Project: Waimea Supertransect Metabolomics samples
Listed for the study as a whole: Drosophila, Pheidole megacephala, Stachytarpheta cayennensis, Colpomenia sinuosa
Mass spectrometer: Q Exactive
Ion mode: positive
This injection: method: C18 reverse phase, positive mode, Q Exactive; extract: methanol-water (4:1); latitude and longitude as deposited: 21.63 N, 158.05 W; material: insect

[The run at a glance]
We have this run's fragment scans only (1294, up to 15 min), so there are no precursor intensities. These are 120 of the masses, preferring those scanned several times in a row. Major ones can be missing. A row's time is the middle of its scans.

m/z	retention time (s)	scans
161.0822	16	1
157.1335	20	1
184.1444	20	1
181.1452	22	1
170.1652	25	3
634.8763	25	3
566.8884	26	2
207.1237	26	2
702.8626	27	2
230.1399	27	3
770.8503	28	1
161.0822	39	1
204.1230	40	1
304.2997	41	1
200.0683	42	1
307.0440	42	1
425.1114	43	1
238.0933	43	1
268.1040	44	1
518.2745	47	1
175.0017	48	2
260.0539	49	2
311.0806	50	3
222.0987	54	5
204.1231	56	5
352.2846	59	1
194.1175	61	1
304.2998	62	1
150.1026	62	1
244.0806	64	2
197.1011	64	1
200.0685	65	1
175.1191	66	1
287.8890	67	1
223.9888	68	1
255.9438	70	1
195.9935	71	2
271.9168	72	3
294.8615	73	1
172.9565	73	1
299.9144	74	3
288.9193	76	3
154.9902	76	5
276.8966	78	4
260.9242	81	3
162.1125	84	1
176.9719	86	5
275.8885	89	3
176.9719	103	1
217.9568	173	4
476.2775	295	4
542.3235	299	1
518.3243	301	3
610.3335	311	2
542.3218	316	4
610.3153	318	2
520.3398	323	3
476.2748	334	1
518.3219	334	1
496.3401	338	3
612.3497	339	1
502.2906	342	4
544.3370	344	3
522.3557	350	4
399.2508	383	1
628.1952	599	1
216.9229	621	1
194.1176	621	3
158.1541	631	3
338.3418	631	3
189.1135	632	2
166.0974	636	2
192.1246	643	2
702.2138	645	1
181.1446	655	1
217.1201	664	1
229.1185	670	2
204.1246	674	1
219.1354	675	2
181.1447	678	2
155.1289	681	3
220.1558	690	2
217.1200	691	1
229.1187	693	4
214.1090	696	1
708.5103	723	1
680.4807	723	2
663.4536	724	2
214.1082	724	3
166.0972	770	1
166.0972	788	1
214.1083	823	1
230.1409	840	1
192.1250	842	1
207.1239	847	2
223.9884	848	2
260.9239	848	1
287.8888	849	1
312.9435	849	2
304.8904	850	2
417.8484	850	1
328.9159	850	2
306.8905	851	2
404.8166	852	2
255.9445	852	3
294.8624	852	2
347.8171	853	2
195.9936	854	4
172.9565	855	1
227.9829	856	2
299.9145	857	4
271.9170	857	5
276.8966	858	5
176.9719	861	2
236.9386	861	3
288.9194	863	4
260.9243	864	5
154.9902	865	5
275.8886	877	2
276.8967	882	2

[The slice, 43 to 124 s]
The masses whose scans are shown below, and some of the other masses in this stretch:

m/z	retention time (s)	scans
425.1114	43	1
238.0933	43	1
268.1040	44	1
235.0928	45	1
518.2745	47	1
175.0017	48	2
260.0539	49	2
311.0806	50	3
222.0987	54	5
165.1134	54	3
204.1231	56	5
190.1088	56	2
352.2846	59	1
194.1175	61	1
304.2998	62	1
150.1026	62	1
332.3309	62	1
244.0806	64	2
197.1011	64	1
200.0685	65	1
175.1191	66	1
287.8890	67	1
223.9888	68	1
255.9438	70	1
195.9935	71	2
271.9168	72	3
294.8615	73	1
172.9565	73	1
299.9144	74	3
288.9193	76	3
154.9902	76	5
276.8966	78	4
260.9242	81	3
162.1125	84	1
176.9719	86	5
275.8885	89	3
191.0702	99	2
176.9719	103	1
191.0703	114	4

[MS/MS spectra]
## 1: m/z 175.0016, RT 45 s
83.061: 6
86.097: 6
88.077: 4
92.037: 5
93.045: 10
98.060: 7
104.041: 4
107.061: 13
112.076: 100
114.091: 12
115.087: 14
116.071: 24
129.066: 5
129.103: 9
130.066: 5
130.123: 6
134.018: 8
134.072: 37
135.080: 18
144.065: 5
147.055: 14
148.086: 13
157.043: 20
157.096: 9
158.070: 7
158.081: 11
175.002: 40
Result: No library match. No formula scored well.

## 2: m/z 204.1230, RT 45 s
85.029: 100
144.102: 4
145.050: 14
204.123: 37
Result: Composition C9H18NO4+; not identified further. Estimated probability 1.00. Class: Carboxylic acids and derivatives.
Peak formulas, by exact mass: 85.029 C4H5O2+; 145.050 C6H9O4+ (C3H9N lost); 204.123 precursor

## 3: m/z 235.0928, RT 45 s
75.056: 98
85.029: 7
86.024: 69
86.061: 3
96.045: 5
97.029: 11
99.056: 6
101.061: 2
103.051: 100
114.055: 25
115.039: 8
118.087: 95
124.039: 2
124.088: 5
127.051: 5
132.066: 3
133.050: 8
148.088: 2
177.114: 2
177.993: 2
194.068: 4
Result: C8H15N2O6+; most likely C8H14N2O6 as [M+H]+. No structure assigned. Estimated probability 0.99. Class: Carboxylic acids and derivatives.
Candidates for C8H14N2O6 [M+H]+, with the chance of each: O=CNCC(=O)NC1OC(CO)C(O)C1O 0.43; O=CNCC(=O)NC1OCC(O)C(O)C1O (in silico) 0.07; NC(=O)CN(C=O)C1OC(CO)C(O)C1O 0.04; not listed 0.46
Peak formulas, by exact mass: 75.056 C2H7N2O+; 85.029 C4H5O2+; 86.024 C3H4NO2+; 96.045 C5H6NO+; 97.029 C5H5O2+; 99.056 C4H7N2O+; 103.051 C3H7N2O2+; 114.055 C5H8NO2+; 115.039 C5H7O3+; 118.087 C5H12NO2+; 127.051 C5H7N2O2+; 133.050 C5H9O4+

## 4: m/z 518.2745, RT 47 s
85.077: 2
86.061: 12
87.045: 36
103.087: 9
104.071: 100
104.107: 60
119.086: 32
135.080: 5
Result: Formula only (level 4): C27H34F3N5O2, [M+H]+.
Peak formulas, by exact mass: 86.061 C4H8NO+; 87.045 C4H7O2+; 103.087 C4H11N2O+; 104.071 C4H10NO2+; 104.107 C5H14NO+; 119.086 C9H11+; 135.080 C9H11O+

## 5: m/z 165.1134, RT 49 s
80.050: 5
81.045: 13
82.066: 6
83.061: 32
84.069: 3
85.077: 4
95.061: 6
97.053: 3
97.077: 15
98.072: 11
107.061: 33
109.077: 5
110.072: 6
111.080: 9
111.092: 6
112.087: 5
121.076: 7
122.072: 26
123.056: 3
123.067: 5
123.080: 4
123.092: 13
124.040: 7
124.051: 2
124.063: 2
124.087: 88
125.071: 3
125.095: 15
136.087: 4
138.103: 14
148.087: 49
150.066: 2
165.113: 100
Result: Composition C8H13N4+; not identified further. Estimated probability 1.00.
Peak formulas, by exact mass: 80.050 C5H6N+ (C3H7N3 lost); 81.045 C4H5N2+ (C4H8N2 lost); 82.066 C5H8N+ (C3H5N3 lost); 83.061 C4H7N2+ (C4H6N2 lost); 85.077 C4H9N2+ (C4H4N2 lost); 95.061 C5H7N2+ (C3H6N2 lost); 97.077 C5H9N2+ (C3H4N2 lost); 98.072 C4H8N3+ (C4H5N lost); 107.061 C6H7N2+ (C2H6N2 lost); 109.077 C6H9N2+ (C2H4N2 lost); 110.072 C5H8N3+ (C3H5N lost); 111.092 C6H11N2+ (C2H2N2 lost); 112.087 C5H10N3+ (C3H3N lost); 121.076 C7H9N2+ (CH4N2 lost); 122.072 C6H8N3+ (C2H5N lost); 123.067 C5H7N4+ (C3H6 lost); 123.092 C7H11N2+ (CH2N2 lost); 124.087 C6H10N3+ (C2H3N lost); 136.087 C7H10N3+ (CH3N lost); 138.103 C7H12N3+ (HCN lost); 148.087 C8H10N3+ (NH3 lost); 165.113 precursor

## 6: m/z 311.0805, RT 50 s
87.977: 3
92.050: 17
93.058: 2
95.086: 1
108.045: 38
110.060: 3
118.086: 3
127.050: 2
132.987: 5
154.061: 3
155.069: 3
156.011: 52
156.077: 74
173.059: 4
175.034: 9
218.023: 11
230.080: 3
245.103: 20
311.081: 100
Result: [M+H]+ of C12H14N4O4S: Sulfadimethoxine, COc1cc(NS(=O)(=O)c2ccc(N)cc2)nc(OC)n1, or an isomer much like it. Estimated probability 0.99. Class: Benzene and substituted derivatives.
Candidates for C12H14N4O4S [M+H]+, with the chance of each: Sulfadimethoxine, COc1cc(NS(=O)(=O)c2ccc(N)cc2)nc(OC)n1 0.39; sulphamoprine, COc1cc(OC)nc(NS(=O)(=O)c2ccc(N)cc2)n1 0.09; Sulfadoxine, COc1ncnc(NS(=O)(=O)c2ccc(N)cc2)c1OC 0.05; not listed 0.47
Peak formulas, by exact mass: 92.050 C6H6N+; 108.045 C6H6NO+; 156.011 C6H6NO2S+; 156.077 C6H10N3O2+; 218.023 C6H8N3O4S+ (C6H7N lost); 311.081 precursor

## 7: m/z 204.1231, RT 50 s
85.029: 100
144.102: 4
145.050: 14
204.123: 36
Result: Composition C9H18NO4+; not identified further. Estimated probability 1.00. Class: Carboxylic acids and derivatives.
Peak formulas, by exact mass: 85.029 C4H5O2+; 145.050 C6H9O4+ (C3H9N lost); 204.123 precursor

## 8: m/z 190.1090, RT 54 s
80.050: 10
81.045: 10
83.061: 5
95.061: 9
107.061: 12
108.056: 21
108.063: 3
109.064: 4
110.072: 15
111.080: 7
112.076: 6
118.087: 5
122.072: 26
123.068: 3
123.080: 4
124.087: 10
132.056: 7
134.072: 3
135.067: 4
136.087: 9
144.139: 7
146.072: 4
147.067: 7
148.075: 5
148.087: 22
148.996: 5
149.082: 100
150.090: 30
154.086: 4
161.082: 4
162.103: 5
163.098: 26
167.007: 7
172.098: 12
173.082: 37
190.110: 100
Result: Composition C9H12N5+; not identified further. Estimated probability 0.99.
Peak formulas, by exact mass: 80.050 C5H6N+; 81.045 C4H5N2+; 83.061 C4H7N2+; 95.061 C5H7N2+ (C4H5N3 lost); 107.061 C6H7N2+ (C3H5N3 lost); 108.056 C5H6N3+ (C4H6N2 lost); 110.072 C5H8N3+ (C4H4N2 lost); 122.072 C6H8N3+ (C3H4N2 lost); 124.087 C6H10N3+ (C3H2N2 lost); 132.056 C7H6N3+ (C2H6N2 lost); 135.067 C6H7N4+ (C3H5N lost); 136.087 C7H10N3+ (C2H2N2 lost); 147.067 C7H7N4+ (C2H5N lost); 148.087 C8H10N3+ (CH2N2 lost); 149.082 C7H9N4+ (C2H3N lost); 150.090 C7H10N4+•; 163.098 C8H11N4+ (HCN lost); 173.082 C9H9N4+ (NH3 lost); 190.110 precursor

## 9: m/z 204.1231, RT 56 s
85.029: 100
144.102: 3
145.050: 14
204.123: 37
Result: Composition C9H18NO4+; not identified further. Estimated probability 1.00. Class: Carboxylic acids and derivatives.
Peak formulas, by exact mass: 85.029 C4H5O2+; 145.050 C6H9O4+ (C3H9N lost); 204.123 precursor

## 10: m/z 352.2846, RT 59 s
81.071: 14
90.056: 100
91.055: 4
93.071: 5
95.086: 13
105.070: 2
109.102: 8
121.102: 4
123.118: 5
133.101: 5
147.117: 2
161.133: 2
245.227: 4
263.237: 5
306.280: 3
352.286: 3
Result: C21H38NO3+; most likely C21H37NO3 as [M+H]+. No structure assigned. Estimated probability 0.83. Class: Carboxylic acids and derivatives.
Peak formulas, by exact mass: 81.071 C6H9+; 90.056 C3H8NO2+; 93.071 C7H9+; 95.086 C7H11+; 109.102 C8H13+; 123.118 C9H15+; 133.101 C10H13+; 245.227 C18H29+; 352.286 precursor

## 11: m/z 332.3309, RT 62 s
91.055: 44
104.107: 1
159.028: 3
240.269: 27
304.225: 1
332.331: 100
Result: [M]+ of C23H42N: Benzyl-dimethyl-tetradecylammonium, CCCCCCCCCCCCCC[N+](C)(C)Cc1ccccc1, or an isomer much like it. Estimated probability 0.92. Class: Benzene and substituted derivatives.
Candidates for C23H42N [M]+, with the chance of each: Benzyl-dimethyl-tetradecylammonium, CCCCCCCCCCCCCC[N+](C)(C)Cc1ccccc1 0.47; not listed 0.53
Peak formulas, by exact mass: 91.055 C7H7+; 240.269 C16H34N+ (C7H8 lost); 332.331 precursor

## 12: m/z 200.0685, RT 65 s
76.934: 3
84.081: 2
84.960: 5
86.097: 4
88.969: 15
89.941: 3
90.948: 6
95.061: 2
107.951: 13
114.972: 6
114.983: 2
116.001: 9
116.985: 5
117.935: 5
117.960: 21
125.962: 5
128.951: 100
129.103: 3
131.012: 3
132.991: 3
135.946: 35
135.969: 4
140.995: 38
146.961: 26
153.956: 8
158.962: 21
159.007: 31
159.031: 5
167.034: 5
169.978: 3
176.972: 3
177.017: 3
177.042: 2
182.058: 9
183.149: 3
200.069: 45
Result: Likely inorganic or metal-containing ion. Estimated probability 0.80.

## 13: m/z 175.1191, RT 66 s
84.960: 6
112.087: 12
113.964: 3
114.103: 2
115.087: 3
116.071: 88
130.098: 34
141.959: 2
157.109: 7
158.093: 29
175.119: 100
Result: Likely Arginine, NC(N)=NCCCC(N)C(=O)O (C6H14N4O2, [M+H]+). Estimated probability 0.88. Class: Carboxylic acids and derivatives.
Candidates for C6H14N4O2 [M+H]+, with the chance of each: Arginine, NC(N)=NCCCC(N)C(=O)O 0.88; not listed 0.12
Peak formulas, by exact mass: 112.087 C5H10N3+ (CH5NO2 lost); 116.071 C5H10NO2+ (*CCCC(N)C(=O)O); 130.098 C5H12N3O+ (CH3NO lost); 157.109 C6H13N4O+ (H2O lost); 158.093 C6H12N3O2+ (NH3 lost); 175.119 precursor

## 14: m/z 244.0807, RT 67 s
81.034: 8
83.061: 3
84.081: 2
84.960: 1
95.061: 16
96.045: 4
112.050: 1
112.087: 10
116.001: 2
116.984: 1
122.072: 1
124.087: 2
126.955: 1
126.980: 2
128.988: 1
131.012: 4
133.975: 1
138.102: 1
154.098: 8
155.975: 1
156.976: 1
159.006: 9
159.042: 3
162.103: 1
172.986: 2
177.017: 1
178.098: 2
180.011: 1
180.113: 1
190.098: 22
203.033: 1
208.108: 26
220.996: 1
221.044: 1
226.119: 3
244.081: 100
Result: Ion formula probably C9H11N5NaO2+. Another ion of the same compound would help confirm this.

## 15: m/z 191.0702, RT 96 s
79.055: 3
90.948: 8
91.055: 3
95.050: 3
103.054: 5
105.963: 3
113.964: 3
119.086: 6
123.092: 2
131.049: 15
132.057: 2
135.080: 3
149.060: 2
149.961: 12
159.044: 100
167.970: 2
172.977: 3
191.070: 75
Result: Composition C11H11O3+; not identified further. Estimated probability 1.00.
Peak formulas, by exact mass: 103.054 C8H7+ (C3H4O3 lost); 119.086 C9H11+ (C2O3 lost); 131.049 C9H7O+ (C2H4O2 lost); 159.044 C10H7O2+ (CH4O lost); 191.070 precursor

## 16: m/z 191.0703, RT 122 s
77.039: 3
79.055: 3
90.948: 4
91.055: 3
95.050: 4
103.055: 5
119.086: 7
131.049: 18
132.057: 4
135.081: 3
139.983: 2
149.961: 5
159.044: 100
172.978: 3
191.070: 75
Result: Composition C11H11O3+; not identified further. Estimated probability 1.00.
Peak formulas, by exact mass: 95.050 C6H7O+ (C5H4O2 lost); 103.055 C8H7+ (C3H4O3 lost); 119.086 C9H11+ (C2O3 lost); 131.049 C9H7O+ (C2H4O2 lost); 159.044 C10H7O2+ (CH4O lost); 191.070 precursor

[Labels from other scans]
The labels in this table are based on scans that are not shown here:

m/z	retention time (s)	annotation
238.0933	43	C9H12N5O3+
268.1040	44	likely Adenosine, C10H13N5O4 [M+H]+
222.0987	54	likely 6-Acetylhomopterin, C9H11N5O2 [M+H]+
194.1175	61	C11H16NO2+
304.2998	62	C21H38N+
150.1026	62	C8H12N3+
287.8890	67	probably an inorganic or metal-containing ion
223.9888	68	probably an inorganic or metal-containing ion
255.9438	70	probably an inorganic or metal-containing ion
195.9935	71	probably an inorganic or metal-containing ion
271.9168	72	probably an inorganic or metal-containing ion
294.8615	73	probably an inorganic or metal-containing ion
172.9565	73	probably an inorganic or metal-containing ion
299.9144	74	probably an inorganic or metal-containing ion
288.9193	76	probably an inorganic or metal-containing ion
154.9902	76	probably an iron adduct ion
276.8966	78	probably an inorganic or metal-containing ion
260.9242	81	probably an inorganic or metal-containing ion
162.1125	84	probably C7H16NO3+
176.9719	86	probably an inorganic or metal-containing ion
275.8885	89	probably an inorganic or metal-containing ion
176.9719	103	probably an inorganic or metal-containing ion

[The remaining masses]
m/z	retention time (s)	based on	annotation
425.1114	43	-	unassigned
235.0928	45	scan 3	probably C8H14N2O6 [M+H]+
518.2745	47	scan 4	probably C27H34F3N5O2 [M+H]+
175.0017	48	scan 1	unassigned
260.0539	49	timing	probably [M+K]+ of the molecule that gives 222.0987 (likely 6-Acetylhomopterin)
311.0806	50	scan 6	Sulfadimethoxine or an isomer, C12H14N4O4S [M+H]+, often an added standard
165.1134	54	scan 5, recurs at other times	C8H13N4+ (perhaps background, or a peak's tail)
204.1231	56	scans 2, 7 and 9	C9H18NO4+
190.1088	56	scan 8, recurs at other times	C9H12N5+ (perhaps background, or a peak's tail)
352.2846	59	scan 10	probably C21H37NO3 [M+H]+
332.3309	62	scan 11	Benzyl-dimethyl-tetradecylammonium or an isomer, C23H42N [M]+, usually a lab contaminant
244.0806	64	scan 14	tentatively C9H11N5NaO2+
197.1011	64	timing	probably [M+Na]+ of the molecule that gives 175.1191 (likely Arginine)
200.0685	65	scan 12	probably an inorganic or metal-containing ion
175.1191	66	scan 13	likely Arginine, C6H14N4O2 [M+H]+
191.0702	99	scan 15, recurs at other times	C11H11O3+ (perhaps background, or a peak's tail)
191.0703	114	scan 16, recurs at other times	C11H11O3+ (perhaps background, or a peak's tail)

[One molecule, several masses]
- At 54 s, 2 masses probably come from one molecule, likely 6-Acetylhomopterin (C9H11N5O2): 222.0987 [M+H]+ and 260.0539 [M+K]+.
- At 66 s, 2 masses probably come from one molecule, likely Arginine (C6H14N4O2): 175.1191 [M+H]+ and 197.1011 [M+Na]+.